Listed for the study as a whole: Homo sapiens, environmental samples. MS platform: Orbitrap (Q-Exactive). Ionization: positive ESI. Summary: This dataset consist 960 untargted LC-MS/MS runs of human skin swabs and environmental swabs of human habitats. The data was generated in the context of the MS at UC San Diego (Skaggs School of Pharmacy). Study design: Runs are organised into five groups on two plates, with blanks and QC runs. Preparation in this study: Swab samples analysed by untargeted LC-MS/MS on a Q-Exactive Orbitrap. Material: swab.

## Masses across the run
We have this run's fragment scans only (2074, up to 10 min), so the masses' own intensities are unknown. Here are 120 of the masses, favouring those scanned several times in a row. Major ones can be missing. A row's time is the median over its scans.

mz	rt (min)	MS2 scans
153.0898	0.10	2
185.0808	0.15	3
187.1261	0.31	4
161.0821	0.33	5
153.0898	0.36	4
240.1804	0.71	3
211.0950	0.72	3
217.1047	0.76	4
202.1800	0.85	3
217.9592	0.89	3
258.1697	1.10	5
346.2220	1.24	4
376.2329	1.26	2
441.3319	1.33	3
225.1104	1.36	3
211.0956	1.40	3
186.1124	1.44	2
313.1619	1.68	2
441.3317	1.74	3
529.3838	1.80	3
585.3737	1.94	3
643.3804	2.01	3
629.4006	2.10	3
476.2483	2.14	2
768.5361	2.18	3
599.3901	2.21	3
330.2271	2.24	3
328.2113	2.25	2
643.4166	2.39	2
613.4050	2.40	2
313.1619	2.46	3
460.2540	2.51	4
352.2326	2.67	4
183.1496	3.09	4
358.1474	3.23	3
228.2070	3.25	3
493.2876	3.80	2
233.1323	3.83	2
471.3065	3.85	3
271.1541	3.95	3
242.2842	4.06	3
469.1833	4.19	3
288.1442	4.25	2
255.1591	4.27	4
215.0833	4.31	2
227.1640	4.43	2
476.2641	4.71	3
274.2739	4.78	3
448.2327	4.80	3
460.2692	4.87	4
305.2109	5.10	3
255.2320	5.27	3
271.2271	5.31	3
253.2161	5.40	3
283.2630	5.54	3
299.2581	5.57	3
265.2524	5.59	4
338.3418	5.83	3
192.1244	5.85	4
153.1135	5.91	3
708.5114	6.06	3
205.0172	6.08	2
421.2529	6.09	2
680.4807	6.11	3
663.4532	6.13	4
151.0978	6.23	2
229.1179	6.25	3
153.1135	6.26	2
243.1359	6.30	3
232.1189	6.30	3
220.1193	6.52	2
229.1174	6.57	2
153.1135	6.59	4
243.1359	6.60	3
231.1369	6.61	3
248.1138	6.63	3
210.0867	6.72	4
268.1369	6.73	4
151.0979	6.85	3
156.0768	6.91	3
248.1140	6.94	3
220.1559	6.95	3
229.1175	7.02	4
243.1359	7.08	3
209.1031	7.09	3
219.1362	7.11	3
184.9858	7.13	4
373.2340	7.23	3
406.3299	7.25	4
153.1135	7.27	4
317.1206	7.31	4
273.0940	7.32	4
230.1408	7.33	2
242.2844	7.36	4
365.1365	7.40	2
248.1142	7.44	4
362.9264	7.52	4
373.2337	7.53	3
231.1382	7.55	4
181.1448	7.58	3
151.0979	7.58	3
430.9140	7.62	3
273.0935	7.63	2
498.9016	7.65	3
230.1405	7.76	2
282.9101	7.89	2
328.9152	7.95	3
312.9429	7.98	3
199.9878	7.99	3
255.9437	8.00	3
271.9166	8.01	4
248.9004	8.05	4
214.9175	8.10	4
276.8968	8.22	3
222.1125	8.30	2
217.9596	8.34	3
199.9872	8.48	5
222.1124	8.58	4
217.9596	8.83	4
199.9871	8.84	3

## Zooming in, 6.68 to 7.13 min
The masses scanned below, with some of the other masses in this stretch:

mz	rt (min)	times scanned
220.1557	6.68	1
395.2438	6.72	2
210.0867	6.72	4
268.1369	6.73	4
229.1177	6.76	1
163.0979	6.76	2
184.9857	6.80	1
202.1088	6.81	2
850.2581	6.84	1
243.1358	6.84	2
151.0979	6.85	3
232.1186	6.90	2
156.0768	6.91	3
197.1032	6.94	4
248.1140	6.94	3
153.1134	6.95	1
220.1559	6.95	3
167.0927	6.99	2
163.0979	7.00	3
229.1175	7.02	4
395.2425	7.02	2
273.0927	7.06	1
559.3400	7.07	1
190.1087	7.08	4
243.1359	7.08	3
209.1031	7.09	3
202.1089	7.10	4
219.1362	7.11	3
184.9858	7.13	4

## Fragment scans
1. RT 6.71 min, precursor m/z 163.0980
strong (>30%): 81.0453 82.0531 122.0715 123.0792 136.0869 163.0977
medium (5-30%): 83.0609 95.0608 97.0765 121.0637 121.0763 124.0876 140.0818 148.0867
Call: Composition C8H11N4+; not identified further.
Peak assignments:
m/z 81.0453 C4H5N2+ (C4H6N2 lost)
m/z 83.0609 C4H7N2+ (C4H4N2 lost)
m/z 95.0608 C5H7N2+ (C3H4N2 lost)
m/z 97.0765 C5H9N2+ (C3H2N2 lost)
m/z 121.0763 C7H9N2+ (CH2N2 lost)
m/z 122.0715 C6H8N3+ (C2H3N lost)
m/z 123.0792 C6H9N3+•
m/z 124.0876 C6H10N3+ (C2HN lost)
m/z 136.0869 C7H10N3+ (HCN lost)
m/z 163.0977 C8H11N4+ (precursor)

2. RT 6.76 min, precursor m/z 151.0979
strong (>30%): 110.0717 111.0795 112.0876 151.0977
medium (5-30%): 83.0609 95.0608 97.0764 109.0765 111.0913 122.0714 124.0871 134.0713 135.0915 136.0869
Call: Composition C7H11N4+; not identified further. Possibly formed in the source.
Peak assignments:
m/z 83.0609 C4H7N2+ (C3H4N2 lost)
m/z 95.0608 C5H7N2+ (C2H4N2 lost)
m/z 97.0764 C5H9N2+ (C2H2N2 lost)
m/z 109.0765 C6H9N2+ (CH2N2 lost)
m/z 110.0717 C5H8N3+ (C2H3N lost)
m/z 111.0913 C6H11N2+ (CN2 lost)
m/z 112.0876 C5H10N3+ (C2HN lost)
m/z 122.0714 C6H8N3+ (CH3N lost)
m/z 124.0871 C6H10N3+ (HCN lost)
m/z 134.0713 C7H8N3+ (NH3 lost)
m/z 151.0977 C7H11N4+ (precursor)

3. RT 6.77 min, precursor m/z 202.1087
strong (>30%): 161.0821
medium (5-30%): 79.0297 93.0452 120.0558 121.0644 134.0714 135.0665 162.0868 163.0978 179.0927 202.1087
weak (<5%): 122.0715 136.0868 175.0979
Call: Composition C10H12N5+; not identified further.
Peak assignments:
m/z 79.0297 C4H3N2+
m/z 93.0452 C5H5N2+
m/z 120.0558 C6H6N3+ (C4H6N2 lost)
m/z 122.0715 C6H8N3+ (C4H4N2 lost)
m/z 134.0714 C7H8N3+ (C3H4N2 lost)
m/z 135.0665 C6H7N4+ (C4H5N lost)
m/z 136.0868 C7H10N3+ (C3H2N2 lost)
m/z 161.0821 C8H9N4+ (C2H3N lost)
m/z 163.0978 C8H11N4+ (C2HN lost)
m/z 175.0979 C9H11N4+ (HCN lost)
m/z 202.1087 C10H12N5+ (precursor)

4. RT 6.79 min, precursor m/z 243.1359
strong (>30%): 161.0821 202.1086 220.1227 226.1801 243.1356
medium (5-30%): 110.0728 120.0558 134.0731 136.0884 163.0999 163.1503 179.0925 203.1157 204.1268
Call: Composition C12H15N6+; not identified further. This ion alone may not settle the call.
Peak assignments:
m/z 120.0558 C6H6N3+
m/z 161.0821 C8H9N4+ (C4H6N2 lost)
m/z 202.1086 C10H12N5+ (C2H3N lost)
m/z 243.1356 C12H15N6+ (precursor)

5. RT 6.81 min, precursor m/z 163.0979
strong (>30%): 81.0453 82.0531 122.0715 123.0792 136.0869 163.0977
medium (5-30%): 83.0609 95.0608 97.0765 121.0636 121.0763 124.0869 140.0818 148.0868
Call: Composition C8H11N4+; not identified further.
Peak assignments:
m/z 81.0453 C4H5N2+ (C4H6N2 lost)
m/z 83.0609 C4H7N2+ (C4H4N2 lost)
m/z 95.0608 C5H7N2+ (C3H4N2 lost)
m/z 97.0765 C5H9N2+ (C3H2N2 lost)
m/z 121.0763 C7H9N2+ (CH2N2 lost)
m/z 122.0715 C6H8N3+ (C2H3N lost)
m/z 123.0792 C6H9N3+•
m/z 124.0869 C6H10N3+ (C2HN lost)
m/z 136.0869 C7H10N3+ (HCN lost)
m/z 163.0977 C8H11N4+ (precursor)

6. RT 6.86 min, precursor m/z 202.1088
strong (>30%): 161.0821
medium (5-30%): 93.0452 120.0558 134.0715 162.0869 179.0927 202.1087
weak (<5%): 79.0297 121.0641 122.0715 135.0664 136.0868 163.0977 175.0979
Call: Composition C10H12N5+; not identified further.
Peak assignments:
m/z 79.0297 C4H3N2+
m/z 93.0452 C5H5N2+
m/z 120.0558 C6H6N3+ (C4H6N2 lost)
m/z 122.0715 C6H8N3+ (C4H4N2 lost)
m/z 134.0715 C7H8N3+ (C3H4N2 lost)
m/z 161.0821 C8H9N4+ (C2H3N lost)
m/z 175.0979 C9H11N4+ (HCN lost)
m/z 202.1087 C10H12N5+ (precursor)

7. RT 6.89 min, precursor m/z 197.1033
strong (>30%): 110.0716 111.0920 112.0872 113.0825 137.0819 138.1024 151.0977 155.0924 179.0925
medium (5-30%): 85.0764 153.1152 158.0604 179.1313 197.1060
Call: C8H13N4O2+; most likely C8H12N4O2 as [M+H]+. No structure assigned.
Candidates for C8H12N4O2 [M+H]+, with the chance of each:
2-acetamido-3-(1H-imidazol-5-yl)propanamide, CC(=O)NC(Cc1cnc[nH]1)C(N)=O: 0.09
N-acetyl-2-amino-3-(1H-imidazol-5-yl)propanamide, CC(=O)NC(=O)C(N)Cc1cnc[nH]1: 0.06
CC(=N)NC(Cc1cnc[nH]1)C(=O)O (in silico): 0.03
none of these: 0.82
Peak assignments:
m/z 85.0764 C4H9N2+
m/z 110.0716 C5H8N3+ (C3H5NO2 lost)
m/z 111.0920 C6H11N2+ (C2H2N2O2 lost)
m/z 112.0872 C5H10N3+ (C3H3NO2 lost)
m/z 113.0825 C4H9N4+ (C4H4O2 lost)
m/z 137.0819 C6H9N4+ (C2H4O2 lost)
m/z 138.1024 C7H12N3+ (CHNO2 lost)
m/z 151.0977 C7H11N4+ (CH2O2 lost)
m/z 155.0924 C6H11N4O+ (C2H2O lost)
m/z 179.0925 C8H11N4O+ (H2O lost)
m/z 197.1060 C8H13N4O2+ (precursor)

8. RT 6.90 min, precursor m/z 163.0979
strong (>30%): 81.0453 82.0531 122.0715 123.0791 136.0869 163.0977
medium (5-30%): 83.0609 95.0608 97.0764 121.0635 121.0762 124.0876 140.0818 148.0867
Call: Composition C8H11N4+; not identified further.
Peak assignments:
m/z 81.0453 C4H5N2+ (C4H6N2 lost)
m/z 83.0609 C4H7N2+ (C4H4N2 lost)
m/z 95.0608 C5H7N2+ (C3H4N2 lost)
m/z 97.0764 C5H9N2+ (C3H2N2 lost)
m/z 121.0762 C7H9N2+ (CH2N2 lost)
m/z 122.0715 C6H8N3+ (C2H3N lost)
m/z 123.0791 C6H9N3+•
m/z 124.0876 C6H10N3+ (C2HN lost)
m/z 136.0869 C7H10N3+ (HCN lost)
m/z 163.0977 C8H11N4+ (precursor)

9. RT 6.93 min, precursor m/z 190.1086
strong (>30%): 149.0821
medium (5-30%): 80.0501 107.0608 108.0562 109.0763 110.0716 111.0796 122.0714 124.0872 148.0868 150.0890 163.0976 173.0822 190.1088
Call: Composition C9H12N5+; not identified further.
Peak assignments:
m/z 80.0501 C5H6N+
m/z 107.0608 C6H7N2+ (C3H5N3 lost)
m/z 108.0562 C5H6N3+ (C4H6N2 lost)
m/z 109.0763 C6H9N2+ (C3H3N3 lost)
m/z 110.0716 C5H8N3+ (C4H4N2 lost)
m/z 122.0714 C6H8N3+ (C3H4N2 lost)
m/z 124.0872 C6H10N3+ (C3H2N2 lost)
m/z 148.0868 C8H10N3+ (CH2N2 lost)
m/z 149.0821 C7H9N4+ (C2H3N lost)
m/z 163.0976 C8H11N4+ (HCN lost)
m/z 173.0822 C9H9N4+ (NH3 lost)
m/z 190.1088 C9H12N5+ (precursor)

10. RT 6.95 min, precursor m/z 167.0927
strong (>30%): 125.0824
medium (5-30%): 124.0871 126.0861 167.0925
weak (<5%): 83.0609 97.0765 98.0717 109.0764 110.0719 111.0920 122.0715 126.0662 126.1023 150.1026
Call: Composition C7H11N4O+; not identified further. Class: Organonitrogen compounds.
Peak assignments:
m/z 109.0764 C6H9N2+ (CH2N2O lost)
m/z 124.0871 C6H10N3+ (HNCO lost)
m/z 125.0824 C5H9N4+ (C2H2O lost)
m/z 167.0925 C7H11N4O+ (precursor)

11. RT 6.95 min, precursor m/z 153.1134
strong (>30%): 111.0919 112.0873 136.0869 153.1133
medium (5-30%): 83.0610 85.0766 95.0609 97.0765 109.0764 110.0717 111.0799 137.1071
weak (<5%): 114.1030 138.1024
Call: Composition C7H13N4+; not identified further.
Peak assignments:
m/z 83.0610 C4H7N2+ (C3H6N2 lost)
m/z 85.0766 C4H9N2+ (C3H4N2 lost)
m/z 95.0609 C5H7N2+ (C2H6N2 lost)
m/z 97.0765 C5H9N2+ (C2H4N2 lost)
m/z 109.0764 C6H9N2+ (CH4N2 lost)
m/z 110.0717 C5H8N3+ (C2H5N lost)
m/z 111.0919 C6H11N2+ (CH2N2 lost)
m/z 112.0873 C5H10N3+ (C2H3N lost)
m/z 114.1030 C5H12N3+ (C2HN lost)
m/z 136.0869 C7H10N3+ (NH3 lost)
m/z 153.1133 C7H13N4+ (precursor)

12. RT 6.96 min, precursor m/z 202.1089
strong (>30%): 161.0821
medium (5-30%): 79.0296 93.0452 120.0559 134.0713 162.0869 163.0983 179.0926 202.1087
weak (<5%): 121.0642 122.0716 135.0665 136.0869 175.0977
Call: Composition C10H12N5+; not identified further.
Peak assignments:
m/z 79.0296 C4H3N2+
m/z 93.0452 C5H5N2+
m/z 120.0559 C6H6N3+ (C4H6N2 lost)
m/z 122.0716 C6H8N3+ (C4H4N2 lost)
m/z 134.0713 C7H8N3+ (C3H4N2 lost)
m/z 135.0665 C6H7N4+ (C4H5N lost)
m/z 136.0869 C7H10N3+ (C3H2N2 lost)
m/z 161.0821 C8H9N4+ (C2H3N lost)
m/z 163.0983 C8H11N4+ (C2HN lost)
m/z 202.1087 C10H12N5+ (precursor)

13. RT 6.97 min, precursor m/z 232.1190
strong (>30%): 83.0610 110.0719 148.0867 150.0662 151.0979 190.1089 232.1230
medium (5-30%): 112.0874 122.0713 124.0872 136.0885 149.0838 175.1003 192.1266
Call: Composition C11H14N5O+; not identified further. This ion alone may not settle the call.
Peak assignments:
m/z 83.0610 C4H7N2+
m/z 110.0719 C5H8N3+
m/z 112.0874 C5H10N3+
m/z 122.0713 C6H8N3+
m/z 124.0872 C6H10N3+
m/z 148.0867 C8H10N3+ (C3H4N2O lost)
m/z 149.0838 C9H11NO+•
m/z 150.0662 C7H8N3O+ (C4H6N2 lost)
m/z 151.0979 C7H11N4+ (C4H3NO lost)
m/z 190.1089 C9H12N5+ (C2H2O lost)

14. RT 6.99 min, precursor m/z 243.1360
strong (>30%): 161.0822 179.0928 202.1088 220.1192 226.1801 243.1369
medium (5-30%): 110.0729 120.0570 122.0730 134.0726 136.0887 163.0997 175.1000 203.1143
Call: Composition C12H15N6+; not identified further. This ion alone may not settle the call.
Peak assignments:
m/z 134.0726 C7H8N3+
m/z 161.0822 C8H9N4+ (C4H6N2 lost)
m/z 202.1088 C10H12N5+ (C2H3N lost)
m/z 243.1369 C12H15N6+ (precursor)

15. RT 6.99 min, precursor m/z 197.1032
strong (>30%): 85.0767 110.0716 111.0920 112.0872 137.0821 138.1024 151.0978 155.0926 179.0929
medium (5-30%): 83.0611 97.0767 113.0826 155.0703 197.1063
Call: C8H13N4O2+; most likely C8H12N4O2 as [M+H]+. No structure assigned.
Candidates for C8H12N4O2 [M+H]+, with the chance of each:
2-acetamido-3-(1H-imidazol-5-yl)propanamide, CC(=O)NC(Cc1cnc[nH]1)C(N)=O: 0.09
N-acetyl-2-amino-3-(1H-imidazol-5-yl)propanamide, CC(=O)NC(=O)C(N)Cc1cnc[nH]1: 0.06
CC(=N)NC(Cc1cnc[nH]1)C(=O)O (in silico): 0.03
none of these: 0.82
Peak assignments:
m/z 83.0611 C4H7N2+
m/z 85.0767 C4H9N2+
m/z 97.0767 C5H9N2+
m/z 110.0716 C5H8N3+ (C3H5NO2 lost)
m/z 111.0920 C6H11N2+ (C2H2N2O2 lost)
m/z 112.0872 C5H10N3+ (C3H3NO2 lost)
m/z 113.0826 C4H9N4+ (C4H4O2 lost)
m/z 137.0821 C6H9N4+ (C2H4O2 lost)
m/z 138.1024 C7H12N3+ (CHNO2 lost)
m/z 151.0978 C7H11N4+ (CH2O2 lost)
m/z 155.0703 C6H9N3O2+•
m/z 155.0926 C6H11N4O+ (C2H2O lost)
m/z 179.0929 C8H11N4O+ (H2O lost)

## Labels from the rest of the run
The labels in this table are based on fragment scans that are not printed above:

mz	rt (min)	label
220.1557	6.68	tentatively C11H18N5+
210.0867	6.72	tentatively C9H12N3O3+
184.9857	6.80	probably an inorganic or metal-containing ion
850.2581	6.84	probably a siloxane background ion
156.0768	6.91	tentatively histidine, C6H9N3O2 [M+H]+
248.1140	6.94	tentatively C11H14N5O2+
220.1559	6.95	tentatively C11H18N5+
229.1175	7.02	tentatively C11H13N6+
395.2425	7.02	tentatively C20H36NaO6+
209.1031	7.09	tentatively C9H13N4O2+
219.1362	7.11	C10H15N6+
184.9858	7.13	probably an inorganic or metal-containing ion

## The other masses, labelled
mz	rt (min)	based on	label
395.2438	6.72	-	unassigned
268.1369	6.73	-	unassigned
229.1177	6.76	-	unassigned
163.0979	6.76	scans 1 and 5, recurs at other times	C8H11N4+ (perhaps background, or a peak's tail)
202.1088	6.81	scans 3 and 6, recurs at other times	C10H12N5+ (perhaps background, or a peak's tail)
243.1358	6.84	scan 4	probably C12H15N6+
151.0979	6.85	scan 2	C7H11N4+
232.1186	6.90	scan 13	probably C11H14N5O+
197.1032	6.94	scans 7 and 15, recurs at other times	probably C8H12N4O2 [M+H]+ (perhaps background, or a peak's tail)
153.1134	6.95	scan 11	C7H13N4+
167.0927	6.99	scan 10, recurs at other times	C7H11N4O+ (perhaps background, or a peak's tail)
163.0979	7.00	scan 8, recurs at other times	C8H11N4+ (perhaps background, or a peak's tail)
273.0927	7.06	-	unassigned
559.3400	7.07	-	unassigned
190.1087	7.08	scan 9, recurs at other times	C9H12N5+ (perhaps background, or a peak's tail)
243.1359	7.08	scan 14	probably C12H15N6+
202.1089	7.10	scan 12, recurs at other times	C10H12N5+ (perhaps background, or a peak's tail)